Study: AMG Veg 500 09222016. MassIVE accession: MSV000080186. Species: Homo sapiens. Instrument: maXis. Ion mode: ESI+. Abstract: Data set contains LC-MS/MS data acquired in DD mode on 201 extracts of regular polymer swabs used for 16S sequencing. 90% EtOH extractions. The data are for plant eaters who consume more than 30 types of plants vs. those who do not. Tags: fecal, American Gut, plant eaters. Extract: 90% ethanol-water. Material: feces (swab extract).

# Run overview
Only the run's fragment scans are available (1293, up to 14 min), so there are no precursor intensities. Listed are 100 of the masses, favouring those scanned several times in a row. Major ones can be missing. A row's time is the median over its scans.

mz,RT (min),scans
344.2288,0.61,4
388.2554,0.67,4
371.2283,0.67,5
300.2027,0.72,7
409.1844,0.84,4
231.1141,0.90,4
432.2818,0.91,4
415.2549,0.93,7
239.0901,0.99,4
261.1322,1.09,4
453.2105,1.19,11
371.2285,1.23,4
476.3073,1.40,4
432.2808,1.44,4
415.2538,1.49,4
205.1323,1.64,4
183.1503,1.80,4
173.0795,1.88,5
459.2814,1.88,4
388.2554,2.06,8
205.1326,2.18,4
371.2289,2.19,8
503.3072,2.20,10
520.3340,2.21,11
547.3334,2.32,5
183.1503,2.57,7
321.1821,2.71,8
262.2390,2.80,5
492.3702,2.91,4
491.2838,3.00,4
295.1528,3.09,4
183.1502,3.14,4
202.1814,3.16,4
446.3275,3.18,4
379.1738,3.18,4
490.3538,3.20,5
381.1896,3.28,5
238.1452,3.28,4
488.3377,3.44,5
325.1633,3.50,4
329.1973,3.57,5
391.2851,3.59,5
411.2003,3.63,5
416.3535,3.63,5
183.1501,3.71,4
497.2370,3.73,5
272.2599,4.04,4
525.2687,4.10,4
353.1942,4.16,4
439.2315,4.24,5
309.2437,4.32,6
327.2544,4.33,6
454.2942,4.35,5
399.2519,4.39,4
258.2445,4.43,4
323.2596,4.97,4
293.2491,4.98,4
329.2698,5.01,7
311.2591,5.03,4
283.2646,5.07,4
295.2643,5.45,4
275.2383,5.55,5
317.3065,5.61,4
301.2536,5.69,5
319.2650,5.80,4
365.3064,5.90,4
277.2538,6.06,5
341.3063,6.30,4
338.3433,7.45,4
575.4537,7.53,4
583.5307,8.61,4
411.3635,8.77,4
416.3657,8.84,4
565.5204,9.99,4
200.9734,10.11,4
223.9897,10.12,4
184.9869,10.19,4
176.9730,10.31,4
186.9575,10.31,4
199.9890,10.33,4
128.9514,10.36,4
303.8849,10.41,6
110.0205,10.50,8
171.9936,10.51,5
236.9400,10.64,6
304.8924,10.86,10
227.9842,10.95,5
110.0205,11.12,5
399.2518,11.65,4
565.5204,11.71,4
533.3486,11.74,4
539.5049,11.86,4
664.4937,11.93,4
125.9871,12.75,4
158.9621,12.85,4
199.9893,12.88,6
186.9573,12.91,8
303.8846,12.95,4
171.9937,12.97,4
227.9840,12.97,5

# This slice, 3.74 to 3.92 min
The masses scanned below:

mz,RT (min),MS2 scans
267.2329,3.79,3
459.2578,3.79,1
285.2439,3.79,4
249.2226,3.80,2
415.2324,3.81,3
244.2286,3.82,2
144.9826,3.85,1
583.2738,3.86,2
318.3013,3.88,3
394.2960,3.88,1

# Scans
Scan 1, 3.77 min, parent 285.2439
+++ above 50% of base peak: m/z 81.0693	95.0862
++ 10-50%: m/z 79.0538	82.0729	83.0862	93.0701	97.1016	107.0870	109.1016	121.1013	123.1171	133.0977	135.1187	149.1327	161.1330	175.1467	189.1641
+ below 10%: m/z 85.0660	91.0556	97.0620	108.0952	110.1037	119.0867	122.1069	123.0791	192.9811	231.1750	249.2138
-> Composition C17H33O3+; not identified further.
Peak formulas, by exact mass:
  79.0538 C6H7+
  81.0693 C6H9+
  83.0862 C6H11+
  85.0660 C5H9O+
  93.0701 C7H9+
  95.0862 C7H11+ (C10H22O3 lost)
  97.1016 C7H13+ (C10H20O3 lost)
  109.1016 C8H13+ (C9H20O3 lost)
  119.0867 C9H11+
  121.1013 C9H13+
  123.1171 C9H15+ (C8H18O3 lost)
  149.1327 C11H17+
  189.1641 C14H21+

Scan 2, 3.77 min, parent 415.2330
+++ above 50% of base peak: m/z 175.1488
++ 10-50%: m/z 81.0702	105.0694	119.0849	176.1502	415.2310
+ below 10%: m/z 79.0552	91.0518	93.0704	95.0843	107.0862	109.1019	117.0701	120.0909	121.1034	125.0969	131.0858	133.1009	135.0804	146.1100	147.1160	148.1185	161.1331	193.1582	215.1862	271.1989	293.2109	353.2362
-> C21H35O8+; most likely C21H34O8 as [M+H]+. No structure assigned.
Peak formulas, by exact mass:
  79.0552 C6H7+
  81.0702 C6H9+
  93.0704 C7H9+
  105.0694 C8H9+
  107.0862 C8H11+
  117.0701 C9H9+
  119.0849 C9H11+
  125.0969 C8H13O+
  131.0858 C10H11+
  133.1009 C10H13+
  135.0804 C9H11O+
  161.1331 C12H17+
  175.1488 C13H19+
  415.2310 precursor
Candidates for C21H34O8 [M+H]+, with the chance of each:
  0.11 CC(=O)OC(C)C=CC1=C(C)CC(OC2OC(CO)C(O)C(O)C2O)CC1(C)C (in silico)
  0.89 not listed

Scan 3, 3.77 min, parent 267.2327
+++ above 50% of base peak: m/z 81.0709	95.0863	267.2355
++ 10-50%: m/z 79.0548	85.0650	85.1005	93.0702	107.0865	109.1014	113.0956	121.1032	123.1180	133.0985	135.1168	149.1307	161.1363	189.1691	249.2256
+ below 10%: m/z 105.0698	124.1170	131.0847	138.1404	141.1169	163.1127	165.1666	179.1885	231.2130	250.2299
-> By mass alone: 135.1168 C10H15+, 109.1014 C8H13+, 107.0865 C8H11+, 95.0863 C7H11+, 93.0702 C7H9+, 85.0650 C5H9O+, 79.0548 C6H7+. No confident formula. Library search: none.

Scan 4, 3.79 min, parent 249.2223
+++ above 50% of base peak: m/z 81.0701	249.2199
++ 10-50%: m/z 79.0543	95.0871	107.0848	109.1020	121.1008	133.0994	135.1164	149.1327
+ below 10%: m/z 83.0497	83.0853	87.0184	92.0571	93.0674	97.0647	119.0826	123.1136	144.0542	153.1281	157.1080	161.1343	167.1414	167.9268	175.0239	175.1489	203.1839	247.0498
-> By mass alone: 153.1281 C10H17O+, 149.1327 C11H17+, 109.1020 C8H13+, 83.0853 C6H11+, 83.0497 C5H7O+, 81.0701 C6H9+, 79.0543 C6H7+. No confident formula. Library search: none.

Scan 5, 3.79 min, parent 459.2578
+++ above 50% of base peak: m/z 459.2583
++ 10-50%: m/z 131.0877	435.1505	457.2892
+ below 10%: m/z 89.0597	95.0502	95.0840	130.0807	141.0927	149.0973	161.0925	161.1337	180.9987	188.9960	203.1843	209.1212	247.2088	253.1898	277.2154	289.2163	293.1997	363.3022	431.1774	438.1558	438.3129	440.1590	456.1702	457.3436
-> By mass alone: 161.0925 C6H13N2O3+, 89.0597 C4H9O2+. No confident formula. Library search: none.

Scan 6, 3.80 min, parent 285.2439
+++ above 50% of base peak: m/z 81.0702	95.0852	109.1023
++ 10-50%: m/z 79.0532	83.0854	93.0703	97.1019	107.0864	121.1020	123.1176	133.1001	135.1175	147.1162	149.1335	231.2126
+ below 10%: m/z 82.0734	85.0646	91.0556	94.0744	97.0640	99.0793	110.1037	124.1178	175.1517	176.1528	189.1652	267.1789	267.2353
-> Composition C17H33O3+; not identified further.
Peak formulas, by exact mass:
  81.0702 C6H9+
  83.0854 C6H11+
  85.0646 C5H9O+
  93.0703 C7H9+
  95.0852 C7H11+ (C10H22O3 lost)
  97.1019 C7H13+ (C10H20O3 lost)
  107.0864 C8H11+
  109.1023 C8H13+ (C9H20O3 lost)
  121.1020 C9H13+
  123.1176 C9H15+ (C8H18O3 lost)
  135.1175 C10H15+
  149.1335 C11H17+
  189.1652 C14H21+

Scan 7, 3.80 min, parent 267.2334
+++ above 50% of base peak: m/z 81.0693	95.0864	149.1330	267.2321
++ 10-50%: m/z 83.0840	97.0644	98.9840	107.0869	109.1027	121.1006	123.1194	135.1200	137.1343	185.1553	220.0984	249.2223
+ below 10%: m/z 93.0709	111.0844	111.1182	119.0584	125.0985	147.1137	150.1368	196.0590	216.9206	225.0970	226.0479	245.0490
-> Best ion formula, uncertain: C17H31O2+. Another ion of the same compound would help confirm this.
Peak formulas, by exact mass:
  81.0693 C6H9+ (C11H22O2 lost)
  93.0709 C7H9+ (C10H22O2 lost)
  95.0864 C7H11+ (C10H20O2 lost)
  97.0644 C6H9O+ (C11H22O lost)
  121.1006 C9H13+ (C8H18O2 lost)
  149.1330 C11H17+ (C6H14O2 lost)
  249.2223 C17H29O+ (H2O lost)
  267.2321 precursor

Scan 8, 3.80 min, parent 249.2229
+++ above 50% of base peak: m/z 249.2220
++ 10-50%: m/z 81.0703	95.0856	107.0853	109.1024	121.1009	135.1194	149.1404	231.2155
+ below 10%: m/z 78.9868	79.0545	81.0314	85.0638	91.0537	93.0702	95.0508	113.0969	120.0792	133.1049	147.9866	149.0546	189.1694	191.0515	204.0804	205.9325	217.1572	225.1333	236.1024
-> By mass alone: 121.1009 C9H13+, 113.0969 C7H13O+, 107.0853 C8H11+, 95.0856 C7H11+, 93.0702 C7H9+, 81.0703 C6H9+, 79.0545 C6H7+. No confident formula. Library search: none.

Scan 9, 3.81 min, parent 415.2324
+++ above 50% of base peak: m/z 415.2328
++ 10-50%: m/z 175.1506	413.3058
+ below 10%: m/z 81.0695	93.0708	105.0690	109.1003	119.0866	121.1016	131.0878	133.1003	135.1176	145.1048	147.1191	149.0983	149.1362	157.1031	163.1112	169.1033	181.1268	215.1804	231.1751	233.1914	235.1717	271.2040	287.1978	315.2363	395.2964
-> Best ion formula, uncertain: C21H35O8+. A better scan would help confirm this.

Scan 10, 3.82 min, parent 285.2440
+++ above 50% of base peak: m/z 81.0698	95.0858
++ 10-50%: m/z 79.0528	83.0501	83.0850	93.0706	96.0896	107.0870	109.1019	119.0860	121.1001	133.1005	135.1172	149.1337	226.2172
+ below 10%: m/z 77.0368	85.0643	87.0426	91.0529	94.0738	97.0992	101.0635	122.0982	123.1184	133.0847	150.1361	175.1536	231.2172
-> Composition C17H33O3+; not identified further.
Peak formulas, by exact mass:
  81.0698 C6H9+
  83.0501 C5H7O+
  83.0850 C6H11+
  85.0643 C5H9O+
  93.0706 C7H9+
  95.0858 C7H11+ (C10H22O3 lost)
  109.1019 C8H13+ (C9H20O3 lost)
  119.0860 C9H11+
  135.1172 C10H15+
  149.1337 C11H17+

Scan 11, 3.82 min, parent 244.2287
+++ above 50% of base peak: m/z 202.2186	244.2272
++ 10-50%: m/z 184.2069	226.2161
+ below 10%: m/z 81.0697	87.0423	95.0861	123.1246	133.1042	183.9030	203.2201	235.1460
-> Best ion formula, uncertain: C14H30NO2+. A better scan would help confirm this.

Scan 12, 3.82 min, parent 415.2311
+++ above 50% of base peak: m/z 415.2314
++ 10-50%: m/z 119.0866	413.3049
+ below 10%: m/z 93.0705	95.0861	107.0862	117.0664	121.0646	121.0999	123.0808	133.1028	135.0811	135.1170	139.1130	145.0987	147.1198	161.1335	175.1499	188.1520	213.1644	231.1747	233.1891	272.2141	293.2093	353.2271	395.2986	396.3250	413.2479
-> By mass alone: 161.1335 C12H17+, 135.1170 C10H15+, 135.0811 C9H11O+, 123.0808 C8H11O+, 117.0664 C4H9N2O2+, 107.0862 C8H11+, 95.0861 C7H11+, 93.0705 C7H9+. No confident formula. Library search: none.

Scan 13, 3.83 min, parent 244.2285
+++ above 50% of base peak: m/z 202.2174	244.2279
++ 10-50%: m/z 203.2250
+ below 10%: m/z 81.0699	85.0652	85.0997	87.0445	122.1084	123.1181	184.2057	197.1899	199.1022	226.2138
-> C14H30NO2+; most likely C14H29NO2 as [M+H]+. No structure assigned. Class: Carboxylic acids and derivatives.
Peak formulas, by exact mass:
  81.0699 C6H9+
  85.0652 C5H9O+ (C9H21NO lost)
  87.0445 C4H7O2+ (C10H23N lost)
  123.1181 C9H15+
  184.2057 C12H26N+ (C2H4O2 lost)
  202.2174 C12H28NO+ (C2H2O lost)
  244.2279 precursor
Candidates for C14H29NO2 [M+H]+, with the chance of each:
  0.21 CCCCCCCCCCN(CCO)C(C)=O (in silico)
  0.79 not listed

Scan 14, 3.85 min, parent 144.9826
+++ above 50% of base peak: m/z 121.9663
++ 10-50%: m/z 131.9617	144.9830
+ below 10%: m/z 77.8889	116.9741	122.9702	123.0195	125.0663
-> Reads as inorganic or metal-containing ion.

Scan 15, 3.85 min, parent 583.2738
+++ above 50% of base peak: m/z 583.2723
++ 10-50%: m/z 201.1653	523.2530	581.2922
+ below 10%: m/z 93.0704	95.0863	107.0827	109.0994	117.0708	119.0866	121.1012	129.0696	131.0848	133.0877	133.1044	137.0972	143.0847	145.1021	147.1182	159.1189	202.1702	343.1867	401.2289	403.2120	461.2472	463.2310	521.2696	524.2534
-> Best ion formula, uncertain: C27H44NaO12+. A better scan would help confirm this.

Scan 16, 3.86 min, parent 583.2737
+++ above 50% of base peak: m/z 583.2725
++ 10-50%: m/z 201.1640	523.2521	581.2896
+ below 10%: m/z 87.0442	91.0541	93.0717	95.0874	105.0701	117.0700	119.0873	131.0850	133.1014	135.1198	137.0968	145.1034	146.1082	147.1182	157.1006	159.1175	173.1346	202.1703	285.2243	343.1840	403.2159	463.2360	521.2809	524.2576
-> Best ion formula, uncertain: C27H44NaO12+. A better scan would help confirm this.
Peak formulas, by exact mass:
  87.0442 C4H7O2+
  91.0541 C7H7+
  105.0701 C8H9+
  117.0700 C9H9+
  131.0850 C10H11+
  133.1014 C10H13+
  137.0968 C9H13O+
  147.1182 C11H15+
  157.1006 C12H13+
  159.1175 C12H15+
  201.1640 C15H21+
  523.2521 C25H40NaO10+ (C2H4O2 lost)
  583.2725 precursor

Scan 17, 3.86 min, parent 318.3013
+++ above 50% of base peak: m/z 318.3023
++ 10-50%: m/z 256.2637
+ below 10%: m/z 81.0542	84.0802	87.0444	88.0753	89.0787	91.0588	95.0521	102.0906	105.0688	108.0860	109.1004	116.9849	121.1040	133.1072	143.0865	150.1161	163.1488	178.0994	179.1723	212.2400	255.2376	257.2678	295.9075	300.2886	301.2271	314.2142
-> C18H40NO3+; most likely C18H39NO3 as [M+H]+. No structure assigned.
Peak formulas, by exact mass:
  84.0802 C5H10N+
  87.0444 C4H7O2+
  88.0753 C4H10NO+
  163.1488 C12H19+
  256.2637 C16H34NO+ (C2H6O2 lost)
  318.3023 precursor

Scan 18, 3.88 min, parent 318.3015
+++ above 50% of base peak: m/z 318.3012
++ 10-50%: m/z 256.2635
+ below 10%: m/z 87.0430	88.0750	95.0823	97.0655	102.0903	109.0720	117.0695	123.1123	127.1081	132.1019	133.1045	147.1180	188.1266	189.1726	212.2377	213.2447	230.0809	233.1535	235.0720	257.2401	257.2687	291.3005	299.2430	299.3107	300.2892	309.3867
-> C18H40NO3+; most likely C18H39NO3 as [M+H]+. No structure assigned.
Peak formulas, by exact mass:
  88.0750 C4H10NO+
  97.0655 C6H9O+
  132.1019 C6H14NO2+ (C12H26O lost)
  147.1180 C11H15+
  256.2635 C16H34NO+ (C2H6O2 lost)
  300.2892 C18H38NO2+ (H2O lost)
  318.3012 precursor

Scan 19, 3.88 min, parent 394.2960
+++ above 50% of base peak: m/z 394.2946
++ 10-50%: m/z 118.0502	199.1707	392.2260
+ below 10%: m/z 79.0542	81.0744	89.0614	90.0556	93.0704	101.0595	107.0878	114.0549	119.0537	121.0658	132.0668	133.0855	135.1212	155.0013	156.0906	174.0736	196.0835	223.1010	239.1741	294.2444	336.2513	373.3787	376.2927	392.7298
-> Best ion formula, uncertain: C23H40NO4+.
Peak formulas, by exact mass:
  79.0542 C6H7+
  90.0556 C3H8NO2+
  93.0704 C7H9+
  101.0595 C5H9O2+
  114.0549 C5H8NO2+
  118.0502 C4H8NO3+
  121.0658 C8H9O+
  132.0668 C5H10NO3+
  199.1707 C12H23O2+ (C11H17NO2 lost)
  294.2444 C18H32NO2+ (C5H8O2 lost)
  394.2946 precursor

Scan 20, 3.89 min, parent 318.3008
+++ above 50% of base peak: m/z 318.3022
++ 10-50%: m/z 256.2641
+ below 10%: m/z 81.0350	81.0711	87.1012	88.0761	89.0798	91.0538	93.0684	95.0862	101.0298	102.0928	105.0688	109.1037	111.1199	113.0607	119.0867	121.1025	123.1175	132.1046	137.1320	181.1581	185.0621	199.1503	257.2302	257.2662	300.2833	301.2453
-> Composition C18H40NO3+; not identified further.
Peak formulas, by exact mass:
  81.0711 C6H9+
  88.0761 C4H10NO+
  91.0538 C7H7+
  95.0862 C7H11+
  113.0607 C6H9O2+
  119.0867 C9H11+
  121.1025 C9H13+
  123.1175 C9H15+
  137.1320 C10H17+
  256.2641 C16H34NO+ (C2H6O2 lost)
  318.3022 precursor

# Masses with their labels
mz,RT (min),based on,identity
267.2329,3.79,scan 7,tentatively C17H31O2+
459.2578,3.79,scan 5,unassigned
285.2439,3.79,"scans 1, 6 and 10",C17H33O3+
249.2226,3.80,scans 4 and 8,unassigned
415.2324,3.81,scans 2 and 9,probably C21H34O8 [M+H]+
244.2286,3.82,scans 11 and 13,probably C14H29NO2 [M+H]+
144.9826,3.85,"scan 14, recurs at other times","probably an inorganic or metal-containing ion (perhaps background, or a peak's tail)"
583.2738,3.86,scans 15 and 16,tentatively C27H44NaO12+
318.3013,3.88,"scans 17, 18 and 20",probably C18H39NO3 [M+H]+
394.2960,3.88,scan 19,tentatively C23H40NO4+